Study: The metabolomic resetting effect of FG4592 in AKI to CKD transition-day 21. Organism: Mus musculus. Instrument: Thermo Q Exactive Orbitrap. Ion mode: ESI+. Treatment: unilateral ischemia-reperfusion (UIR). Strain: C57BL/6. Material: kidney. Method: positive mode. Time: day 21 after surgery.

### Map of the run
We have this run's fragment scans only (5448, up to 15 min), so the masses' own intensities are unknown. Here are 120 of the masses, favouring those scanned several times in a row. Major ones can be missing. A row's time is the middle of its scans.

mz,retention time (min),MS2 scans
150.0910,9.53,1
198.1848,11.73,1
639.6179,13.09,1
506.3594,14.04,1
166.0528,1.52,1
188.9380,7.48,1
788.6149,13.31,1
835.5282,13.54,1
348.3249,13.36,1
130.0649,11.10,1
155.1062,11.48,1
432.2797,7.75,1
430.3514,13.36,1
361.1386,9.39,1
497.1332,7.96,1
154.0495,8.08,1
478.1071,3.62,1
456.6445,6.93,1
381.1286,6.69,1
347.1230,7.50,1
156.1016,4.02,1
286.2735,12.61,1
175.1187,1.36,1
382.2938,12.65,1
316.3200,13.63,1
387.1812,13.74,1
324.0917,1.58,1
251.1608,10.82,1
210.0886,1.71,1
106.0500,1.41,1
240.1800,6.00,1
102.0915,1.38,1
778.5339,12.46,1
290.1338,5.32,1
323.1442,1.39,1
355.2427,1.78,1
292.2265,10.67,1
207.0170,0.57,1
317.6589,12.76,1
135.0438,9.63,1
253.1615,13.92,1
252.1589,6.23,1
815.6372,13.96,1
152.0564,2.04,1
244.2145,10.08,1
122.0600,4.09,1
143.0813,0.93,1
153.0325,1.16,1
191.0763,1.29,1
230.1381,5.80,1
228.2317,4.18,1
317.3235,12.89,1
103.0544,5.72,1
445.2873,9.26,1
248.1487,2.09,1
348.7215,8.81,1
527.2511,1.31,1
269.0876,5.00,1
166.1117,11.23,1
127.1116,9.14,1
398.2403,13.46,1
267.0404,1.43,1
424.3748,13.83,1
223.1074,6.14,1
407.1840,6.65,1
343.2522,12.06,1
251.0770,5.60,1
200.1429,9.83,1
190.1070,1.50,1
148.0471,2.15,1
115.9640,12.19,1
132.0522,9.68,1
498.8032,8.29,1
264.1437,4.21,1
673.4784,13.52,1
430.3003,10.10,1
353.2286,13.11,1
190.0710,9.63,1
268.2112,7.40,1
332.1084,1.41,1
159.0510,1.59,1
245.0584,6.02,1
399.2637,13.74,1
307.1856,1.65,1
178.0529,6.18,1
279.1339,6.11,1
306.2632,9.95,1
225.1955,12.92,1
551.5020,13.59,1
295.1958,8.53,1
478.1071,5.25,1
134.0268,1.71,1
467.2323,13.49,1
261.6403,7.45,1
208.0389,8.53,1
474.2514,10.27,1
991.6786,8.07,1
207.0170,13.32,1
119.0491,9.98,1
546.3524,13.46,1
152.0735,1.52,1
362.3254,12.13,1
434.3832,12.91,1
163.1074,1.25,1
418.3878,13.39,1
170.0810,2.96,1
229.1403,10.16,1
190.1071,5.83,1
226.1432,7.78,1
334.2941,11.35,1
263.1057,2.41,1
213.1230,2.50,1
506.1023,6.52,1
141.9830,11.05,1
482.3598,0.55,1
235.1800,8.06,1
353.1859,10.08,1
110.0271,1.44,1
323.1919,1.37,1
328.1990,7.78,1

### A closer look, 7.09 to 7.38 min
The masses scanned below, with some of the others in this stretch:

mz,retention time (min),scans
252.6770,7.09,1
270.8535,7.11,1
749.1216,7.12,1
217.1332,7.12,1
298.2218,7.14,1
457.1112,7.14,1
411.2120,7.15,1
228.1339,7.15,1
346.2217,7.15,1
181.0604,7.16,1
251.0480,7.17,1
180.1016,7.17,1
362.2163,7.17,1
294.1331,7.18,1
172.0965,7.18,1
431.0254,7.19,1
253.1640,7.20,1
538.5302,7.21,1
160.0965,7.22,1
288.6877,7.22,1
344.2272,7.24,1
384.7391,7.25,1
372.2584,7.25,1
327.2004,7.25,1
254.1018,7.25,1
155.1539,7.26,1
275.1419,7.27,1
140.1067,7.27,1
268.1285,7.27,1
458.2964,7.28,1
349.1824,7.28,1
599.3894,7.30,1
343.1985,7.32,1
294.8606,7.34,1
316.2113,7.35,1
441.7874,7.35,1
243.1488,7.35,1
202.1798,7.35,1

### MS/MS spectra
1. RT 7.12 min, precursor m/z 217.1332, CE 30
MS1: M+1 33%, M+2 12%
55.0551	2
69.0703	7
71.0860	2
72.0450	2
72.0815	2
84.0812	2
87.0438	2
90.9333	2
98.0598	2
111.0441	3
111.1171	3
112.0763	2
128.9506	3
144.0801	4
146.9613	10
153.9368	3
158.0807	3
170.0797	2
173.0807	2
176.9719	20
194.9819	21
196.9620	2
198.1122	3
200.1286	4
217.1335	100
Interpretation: Small ions: 112.0763 C6H10NO+, 111.1171 C8H15+, 98.0598 C5H8NO+, 84.0812 C5H10N+, 72.0450 C3H6NO+, 71.0860 C5H11+, 69.0703 C5H9+. No confident formula. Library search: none.

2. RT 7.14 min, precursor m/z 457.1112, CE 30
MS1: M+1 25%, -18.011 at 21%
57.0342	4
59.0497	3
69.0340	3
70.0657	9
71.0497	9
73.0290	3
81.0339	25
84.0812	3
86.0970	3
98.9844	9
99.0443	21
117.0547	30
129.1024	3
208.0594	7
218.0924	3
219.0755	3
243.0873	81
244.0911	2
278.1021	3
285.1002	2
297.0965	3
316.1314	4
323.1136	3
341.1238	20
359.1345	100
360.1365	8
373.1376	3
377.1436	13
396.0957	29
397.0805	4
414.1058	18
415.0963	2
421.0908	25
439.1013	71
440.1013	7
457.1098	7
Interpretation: [M+H]+ of flavin mononucleotide (C17H21N4O9P); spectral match. Cc1cc2nc3c(=O)[nH]c(=O)nc-3n(CC(O)C(O)C(O)COP(=O)(O)O)c2cc1C. Class: Nucleosides, nucleotides, and analogues > Flavin nucleotides.
Peak assignments:
457.1098 C17H22N4O9P+ precursor
439.1013 C17H20N4O8P+ loss of H2O
421.0908 C17H18N4O7P+ loss of 2 H2O
414.1058 C16H21N3O8P+ loss of HNCO
396.0957 C16H19N3O7P+ loss of CH3NO2
359.1345 C17H19N4O5+ loss of H3PO4
285.1002 C12H18N2O4P+
117.0547 C5H9O3+
99.0443 C5H7O2+
98.9844 H4O4P+
84.0812 C5H10N+
81.0339 C5H5O+
71.0497 C4H7O+
70.0657 C4H8N+
69.0340 C4H5O+
59.0497 C3H7O+
57.0342 C3H5O+

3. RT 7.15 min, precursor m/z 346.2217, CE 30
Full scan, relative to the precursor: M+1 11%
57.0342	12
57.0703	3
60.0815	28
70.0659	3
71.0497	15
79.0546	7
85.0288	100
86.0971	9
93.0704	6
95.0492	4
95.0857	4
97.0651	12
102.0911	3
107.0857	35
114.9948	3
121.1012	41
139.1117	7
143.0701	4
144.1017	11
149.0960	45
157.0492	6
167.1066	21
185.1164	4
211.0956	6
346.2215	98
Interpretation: Lipid: CAR 10:1;O2 (C17H31NO6, [M+H]+). Only the carbons, unsaturation and extra oxygens of the chain are known.
Peak assignments:
346.2215 C17H32NO6+ precursor
167.1066 C10H15O2+
157.0492 C7H9O4+
149.0960 C10H13O+
144.1017 C7H14NO2+
143.0701 C7H11O3+
139.1117 C9H15O+
121.1012 C9H13+
107.0857 C8H11+
97.0651 C6H9O+
93.0704 C7H9+
86.0971 C5H12N+
85.0288 C4H5O2+
79.0546 C6H7+
71.0497 C4H7O+
60.0815 C3H10N+
57.0342 C3H5O+

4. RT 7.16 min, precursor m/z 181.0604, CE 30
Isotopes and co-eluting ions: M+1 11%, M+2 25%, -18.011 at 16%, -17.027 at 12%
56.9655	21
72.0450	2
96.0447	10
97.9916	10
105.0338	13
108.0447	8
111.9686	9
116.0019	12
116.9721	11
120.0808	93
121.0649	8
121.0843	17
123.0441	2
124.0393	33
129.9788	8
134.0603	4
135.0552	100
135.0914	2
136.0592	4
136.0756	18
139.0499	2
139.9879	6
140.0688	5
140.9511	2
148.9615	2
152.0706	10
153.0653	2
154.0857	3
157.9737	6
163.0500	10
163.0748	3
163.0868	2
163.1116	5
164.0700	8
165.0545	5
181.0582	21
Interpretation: Ion C8H9N2O3+, likely [M+H]+ of C8H8N2O3; structure open.

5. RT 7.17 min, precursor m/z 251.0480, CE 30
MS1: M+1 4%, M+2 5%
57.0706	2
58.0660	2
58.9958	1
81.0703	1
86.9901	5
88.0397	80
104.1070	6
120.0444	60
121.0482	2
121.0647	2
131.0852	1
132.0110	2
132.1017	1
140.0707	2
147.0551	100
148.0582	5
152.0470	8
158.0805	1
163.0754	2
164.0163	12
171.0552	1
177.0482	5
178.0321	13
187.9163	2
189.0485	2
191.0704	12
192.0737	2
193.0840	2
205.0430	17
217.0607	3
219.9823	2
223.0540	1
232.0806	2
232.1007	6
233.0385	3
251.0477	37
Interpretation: Ion C11H11N2O3S+, likely [M+H]+ of C11H10N2O3S; structure open. (p = 0.96).
Peak assignments:
251.0477 C11H11N2O3S+ precursor
205.0430 C10H9N2OS+ loss of CH2O2
191.0704 C11H11O3+ loss of N2S
178.0321 C9H8NOS+ loss of C2H3NO2
177.0482 C9H9N2S+ loss of C2H2O3
164.0163 C8H6NOS+ loss of C3H5NO2
147.0551 C8H7N2O+
120.0444 C7H6NO+
88.0397 C3H6NO2+
86.9901 C3H3OS+
Ranked candidates for C11H10N2O3S [M+H]+:
O=C(O)C1CSC2(N1)C(=O)Nc1ccccc12: 26%
O=C(O)C1CSC2Nc3ccccc3C(=O)N21 (in silico): 9%
other: 65%

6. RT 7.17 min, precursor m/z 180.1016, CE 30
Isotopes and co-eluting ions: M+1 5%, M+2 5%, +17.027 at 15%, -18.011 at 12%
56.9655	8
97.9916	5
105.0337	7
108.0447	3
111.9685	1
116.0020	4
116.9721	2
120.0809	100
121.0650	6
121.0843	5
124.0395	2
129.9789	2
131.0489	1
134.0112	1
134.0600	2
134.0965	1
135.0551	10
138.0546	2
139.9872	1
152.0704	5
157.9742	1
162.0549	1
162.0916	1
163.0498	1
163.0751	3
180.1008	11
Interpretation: Tentative: Methyl l-phenylalaninate (C10H13NO2, [M+H]+), C(N)(Cc1ccccc1)C(=O)OC, or a close isomer.
Peak assignments:
180.1008 C10H14NO2+ precursor
163.0751 C10H11O2+ loss of NH3
131.0489 C9H7O+
121.0650 C8H9O+ loss of C2H5NO
120.0809 C8H10N+ loss of C2H4O2

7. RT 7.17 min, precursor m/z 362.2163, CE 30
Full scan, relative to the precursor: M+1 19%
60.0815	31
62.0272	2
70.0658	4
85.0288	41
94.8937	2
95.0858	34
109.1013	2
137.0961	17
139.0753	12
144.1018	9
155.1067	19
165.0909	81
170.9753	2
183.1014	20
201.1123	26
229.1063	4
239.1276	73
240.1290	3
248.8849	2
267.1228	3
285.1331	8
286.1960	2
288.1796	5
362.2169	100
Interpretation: [M+H]+ of CAR 10:1;O3, C17H31NO7. (p = 0.96).
Peak assignments:
362.2169 C17H32NO7+ precursor
285.1331 C14H21O6+
201.1123 C10H17O4+
183.1014 C10H15O3+
165.0909 C10H13O2+
155.1067 C9H15O2+
144.1018 C7H14NO2+
139.0753 C8H11O2+
137.0961 C9H13O+
95.0858 C7H11+
85.0288 C4H5O2+
70.0658 C4H8N+
60.0815 C3H10N+

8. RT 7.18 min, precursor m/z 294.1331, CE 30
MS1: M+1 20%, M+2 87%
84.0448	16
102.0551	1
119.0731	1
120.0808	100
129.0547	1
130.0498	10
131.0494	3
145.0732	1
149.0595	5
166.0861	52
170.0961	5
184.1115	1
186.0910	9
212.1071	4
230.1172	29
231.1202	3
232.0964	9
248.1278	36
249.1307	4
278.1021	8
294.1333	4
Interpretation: Ion C15H20NO5+, likely [M+H]+ of C15H19NO5; structure open. (p = 0.98). Class: Carboxylic acids and derivatives.
Peak assignments:
294.1333 C15H20NO5+ precursor
278.1021 C14H16NO5+ loss of CH4
248.1278 C14H18NO3+ loss of CH2O2
232.0964 C13H14NO3+ loss of C2H6O2
230.1172 C14H16NO2+ loss of CH2O2 + H2O
212.1071 C14H14NO+
186.0910 C12H12NO+
170.0961 C12H12N+
166.0861 C9H12NO2+
149.0595 C9H9O2+
130.0498 C5H8NO3+
120.0808 C8H10N+
84.0448 C4H6NO+
Ranked candidates for C15H19NO5 [M+H]+:
6-[(1-carboxy-2-phenylethyl)amino]-6-oxohexanoic acid, O=C(O)CCCCC(=O)NC(Cc1ccccc1)C(=O)O (in silico): 11%
other: 89%

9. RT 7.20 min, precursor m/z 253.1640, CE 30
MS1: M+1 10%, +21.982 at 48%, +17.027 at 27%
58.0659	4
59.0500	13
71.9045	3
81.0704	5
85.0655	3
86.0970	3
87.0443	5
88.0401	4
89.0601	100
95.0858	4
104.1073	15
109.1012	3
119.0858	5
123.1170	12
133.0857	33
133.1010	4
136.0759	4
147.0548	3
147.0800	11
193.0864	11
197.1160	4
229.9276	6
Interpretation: Ion C11H25O6+, likely [M+H]+ of C11H24O6; structure open. (p = 0.98). Class: Organooxygen compounds.
Peak assignments:
133.1010 C10H13+
133.0857 C6H13O3+
123.1170 C9H15+
119.0858 C9H11+
89.0601 C4H9O2+
87.0443 C4H7O2+
81.0704 C6H9+
59.0500 C3H7O+

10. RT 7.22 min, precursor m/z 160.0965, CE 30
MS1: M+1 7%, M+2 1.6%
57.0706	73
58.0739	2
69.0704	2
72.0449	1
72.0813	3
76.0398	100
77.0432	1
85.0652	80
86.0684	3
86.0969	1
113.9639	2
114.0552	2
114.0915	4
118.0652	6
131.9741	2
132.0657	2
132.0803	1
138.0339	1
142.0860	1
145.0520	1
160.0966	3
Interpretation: Ion C7H14NO3+, likely [M+H]+ of C7H13NO3; structure open. (p = 0.98).
Peak assignments:
160.0966 C7H14NO3+ precursor
114.0915 C6H12NO+ loss of CH2O2
85.0652 C5H9O+ loss of C2H5NO2
76.0398 C2H6NO2+ loss of C5H8O
57.0706 C4H9+
Ranked candidates for C7H13NO3 [M+H]+:
Gly-C5:0, CCCCC(=O)NCC(=O)O: 20%
Isovalerylglycine, CC(C)CC(=O)NCC(=O)O: 8%
other: 72%

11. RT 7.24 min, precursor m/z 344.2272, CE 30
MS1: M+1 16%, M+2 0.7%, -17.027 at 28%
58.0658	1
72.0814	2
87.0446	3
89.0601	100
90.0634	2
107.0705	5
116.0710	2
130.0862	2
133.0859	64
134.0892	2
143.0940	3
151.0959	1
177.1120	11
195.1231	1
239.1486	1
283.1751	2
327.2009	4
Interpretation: [M+NH4]+ of C14H30O8: heptaethylene glycol, OCCOCCOCCOCCOCCOCCOCCO. (p = 0.95). Class: Organooxygen compounds.
Peak assignments:
177.1120 C8H17O4+
133.0859 C6H13O3+
107.0705 C4H11O3+
89.0601 C4H9O2+
Ranked candidates for C14H30O8 [M+NH4]+:
heptaethylene glycol, OCCOCCOCCOCCOCCOCCOCCO: 95%
other: 5%

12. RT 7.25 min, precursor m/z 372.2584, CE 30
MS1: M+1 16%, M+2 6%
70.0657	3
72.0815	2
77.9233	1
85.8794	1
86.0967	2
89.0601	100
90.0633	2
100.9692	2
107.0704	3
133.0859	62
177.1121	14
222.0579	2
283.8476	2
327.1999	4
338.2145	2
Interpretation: Ion C16H38NO8+, likely [M+NH4]+ of C16H34O8; structure open. (p = 0.98). Class: Organooxygen compounds.
Peak assignments:
177.1121 C8H17O4+
133.0859 C6H13O3+
89.0601 C4H9O2+

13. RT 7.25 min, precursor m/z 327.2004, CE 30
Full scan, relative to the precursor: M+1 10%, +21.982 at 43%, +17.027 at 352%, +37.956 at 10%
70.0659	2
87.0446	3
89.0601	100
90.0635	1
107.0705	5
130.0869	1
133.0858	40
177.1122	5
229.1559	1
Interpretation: Appears at about the same time as scan 11, and the two masses fit one molecule, C14H30O8, as [M+NH4]+ there and [M+H]+ here. [M+H]+ of C14H30O8: heptaethylene glycol, OCCOCCOCCOCCOCCOCCOCCO. (p = 0.97).
Peak assignments:
177.1122 C8H17O4+
133.0858 C6H13O3+
107.0705 C4H11O3+
89.0601 C4H9O2+
Ranked candidates for C14H30O8 [M+H]+:
heptaethylene glycol, OCCOCCOCCOCCOCCOCCOCCO: 97%
other: 3%

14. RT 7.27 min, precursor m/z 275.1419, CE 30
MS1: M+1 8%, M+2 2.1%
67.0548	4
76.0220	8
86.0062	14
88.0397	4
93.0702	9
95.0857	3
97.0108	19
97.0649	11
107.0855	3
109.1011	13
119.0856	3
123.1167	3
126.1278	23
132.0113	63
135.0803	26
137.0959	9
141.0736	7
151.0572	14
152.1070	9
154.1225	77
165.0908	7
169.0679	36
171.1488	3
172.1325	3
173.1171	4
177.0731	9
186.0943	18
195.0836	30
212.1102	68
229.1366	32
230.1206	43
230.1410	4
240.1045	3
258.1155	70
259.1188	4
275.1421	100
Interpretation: Ion C12H23N2O3S+, likely [M+H]+ of C12H22N2O3S; structure open. (p = 0.81). Class: Carboxylic acids and derivatives.
Peak assignments:
275.1421 C12H23N2O3S+ precursor
258.1155 C12H20NO3S+ loss of NH3
230.1206 C11H20NO2S+ loss of CH3NO
229.1366 C11H21N2OS+ loss of CH2O2
212.1102 C11H18NOS+ loss of CH5NO2
195.0836 C11H15OS+
186.0943 C9H16NOS+ loss of C3H7NO2
177.0731 C11H13S+
173.1171 C9H17O3+
171.1488 C9H19N2O+
169.0679 C9H13OS+
165.0908 C10H13O2+
154.1225 C9H16NO+
152.1070 C9H14NO+
151.0572 C9H11S+
141.0736 C8H13S+
137.0959 C9H13O+
135.0803 C9H11O+
132.0113 C4H6NO2S+
126.1278 C8H16N+
109.1011 C8H13+
97.0649 C6H9O+
97.0108 C5H5S+
95.0857 C7H11+
93.0702 C7H9+
88.0397 C3H6NO2+
86.0062 C3H4NS+
76.0220 C2H6NS+
67.0548 C5H7+
Ranked candidates for C12H22N2O3S [M+H]+:
NC(=O)CCCCCCCC1NC(C(=O)O)CS1 (in silico): 13%
other: 87%

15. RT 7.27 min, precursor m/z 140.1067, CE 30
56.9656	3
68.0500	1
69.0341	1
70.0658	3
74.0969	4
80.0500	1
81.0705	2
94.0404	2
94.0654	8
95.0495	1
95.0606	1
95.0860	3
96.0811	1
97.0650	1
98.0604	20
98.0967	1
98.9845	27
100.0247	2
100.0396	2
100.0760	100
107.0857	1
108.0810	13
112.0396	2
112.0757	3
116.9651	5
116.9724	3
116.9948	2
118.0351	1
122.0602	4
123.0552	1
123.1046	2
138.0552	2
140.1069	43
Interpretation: The ion is C8H14NO+. (p = 0.99).
Peak assignments:
140.1069 C8H14NO+ precursor
108.0810 C7H10N+ loss of CH4O
100.0760 C5H10NO+ loss of C3H4
98.0604 C5H8NO+ loss of C3H6
94.0654 C6H8N+ loss of C2H6O

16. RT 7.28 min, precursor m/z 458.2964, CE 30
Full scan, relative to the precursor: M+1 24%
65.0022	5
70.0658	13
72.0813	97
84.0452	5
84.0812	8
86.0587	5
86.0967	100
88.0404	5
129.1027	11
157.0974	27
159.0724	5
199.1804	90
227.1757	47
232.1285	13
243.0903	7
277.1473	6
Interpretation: Ion C21H40N5O6+, likely [M+H]+ of C21H39N5O6; structure open. (p = 0.93). Class: Polypeptides.
Peak assignments:
232.1285 C9H18N3O4+
227.1757 C12H23N2O2+
199.1804 C11H23N2O+
157.0974 C7H13N2O2+
129.1027 C6H13N2O+
88.0404 C3H6NO2+
86.0967 C5H12N+
84.0812 C5H10N+
84.0452 C4H6NO+
72.0813 C4H10N+
70.0658 C4H8N+
65.0022 C4HO+

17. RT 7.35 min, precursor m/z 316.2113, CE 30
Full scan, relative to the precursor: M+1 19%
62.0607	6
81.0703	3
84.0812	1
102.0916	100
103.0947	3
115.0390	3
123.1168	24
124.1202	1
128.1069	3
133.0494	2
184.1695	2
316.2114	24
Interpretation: The ion is C16H30NO5+. (p = 0.96). Class: Fatty Acyls.
Peak assignments:
316.2114 C16H30NO5+ precursor
123.1168 C9H15+
102.0916 C5H12NO+
62.0607 C2H8NO+

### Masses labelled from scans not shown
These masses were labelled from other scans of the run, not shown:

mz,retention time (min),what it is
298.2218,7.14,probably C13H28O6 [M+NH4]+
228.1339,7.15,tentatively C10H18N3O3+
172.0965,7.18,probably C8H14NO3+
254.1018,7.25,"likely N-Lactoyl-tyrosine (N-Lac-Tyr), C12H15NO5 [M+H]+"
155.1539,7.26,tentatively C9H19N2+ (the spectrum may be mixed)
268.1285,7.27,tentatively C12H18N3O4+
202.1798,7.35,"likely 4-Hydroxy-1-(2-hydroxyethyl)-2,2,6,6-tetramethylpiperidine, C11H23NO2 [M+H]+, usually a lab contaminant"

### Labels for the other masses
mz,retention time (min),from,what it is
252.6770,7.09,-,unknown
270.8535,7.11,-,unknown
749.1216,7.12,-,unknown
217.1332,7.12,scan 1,unknown
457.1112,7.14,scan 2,"putatively flavin mononucleotide, C17H21N4O9P [M+H]+"
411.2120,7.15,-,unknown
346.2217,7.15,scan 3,"CAR 10:1;O2, C17H31NO6 [M+H]+"
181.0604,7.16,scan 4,probably C8H8N2O3 [M+H]+
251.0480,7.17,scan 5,probably C11H10N2O3S [M+H]+
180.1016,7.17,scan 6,"tentatively Methyl l-phenylalaninate or an isomer, C10H13NO2 [M+H]+"
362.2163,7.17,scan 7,"CAR 10:1;O3, C17H31NO7 [M+H]+"
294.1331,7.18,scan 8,probably C15H19NO5 [M+H]+
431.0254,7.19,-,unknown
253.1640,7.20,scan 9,probably C11H24O6 [M+H]+
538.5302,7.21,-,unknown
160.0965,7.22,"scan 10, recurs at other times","probably C7H13NO3 [M+H]+ (perhaps background, or a peak's tail)"
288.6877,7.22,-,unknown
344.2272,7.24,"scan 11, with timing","probably [M+NH4]+ of the molecule that gives 327.2004 (heptaethylene glycol), usually a lab contaminant"
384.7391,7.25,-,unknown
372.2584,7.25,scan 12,"probably C16H34O8 [M+NH4]+, in a PEG-type series, so probably a contaminant"
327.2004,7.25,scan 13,"heptaethylene glycol, C14H30O8 [M+H]+, usually a lab contaminant"
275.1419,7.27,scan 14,probably C12H22N2O3S [M+H]+
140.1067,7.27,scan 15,C8H14NO+
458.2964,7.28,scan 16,probably C21H39N5O6 [M+H]+
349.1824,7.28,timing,"probably [M+Na]+ of the molecule that gives 327.2004 (heptaethylene glycol), usually a lab contaminant"
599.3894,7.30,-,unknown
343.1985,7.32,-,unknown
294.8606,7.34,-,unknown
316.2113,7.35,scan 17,C16H30NO5+
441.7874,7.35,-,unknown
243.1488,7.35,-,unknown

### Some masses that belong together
- At 7.25 min, 3 masses probably come from one molecule, heptaethylene glycol (C14H30O8), usually a lab contaminant: 327.2004 [M+H]+, 349.1824 [M+Na]+ and 344.2272 [M+NH4]+.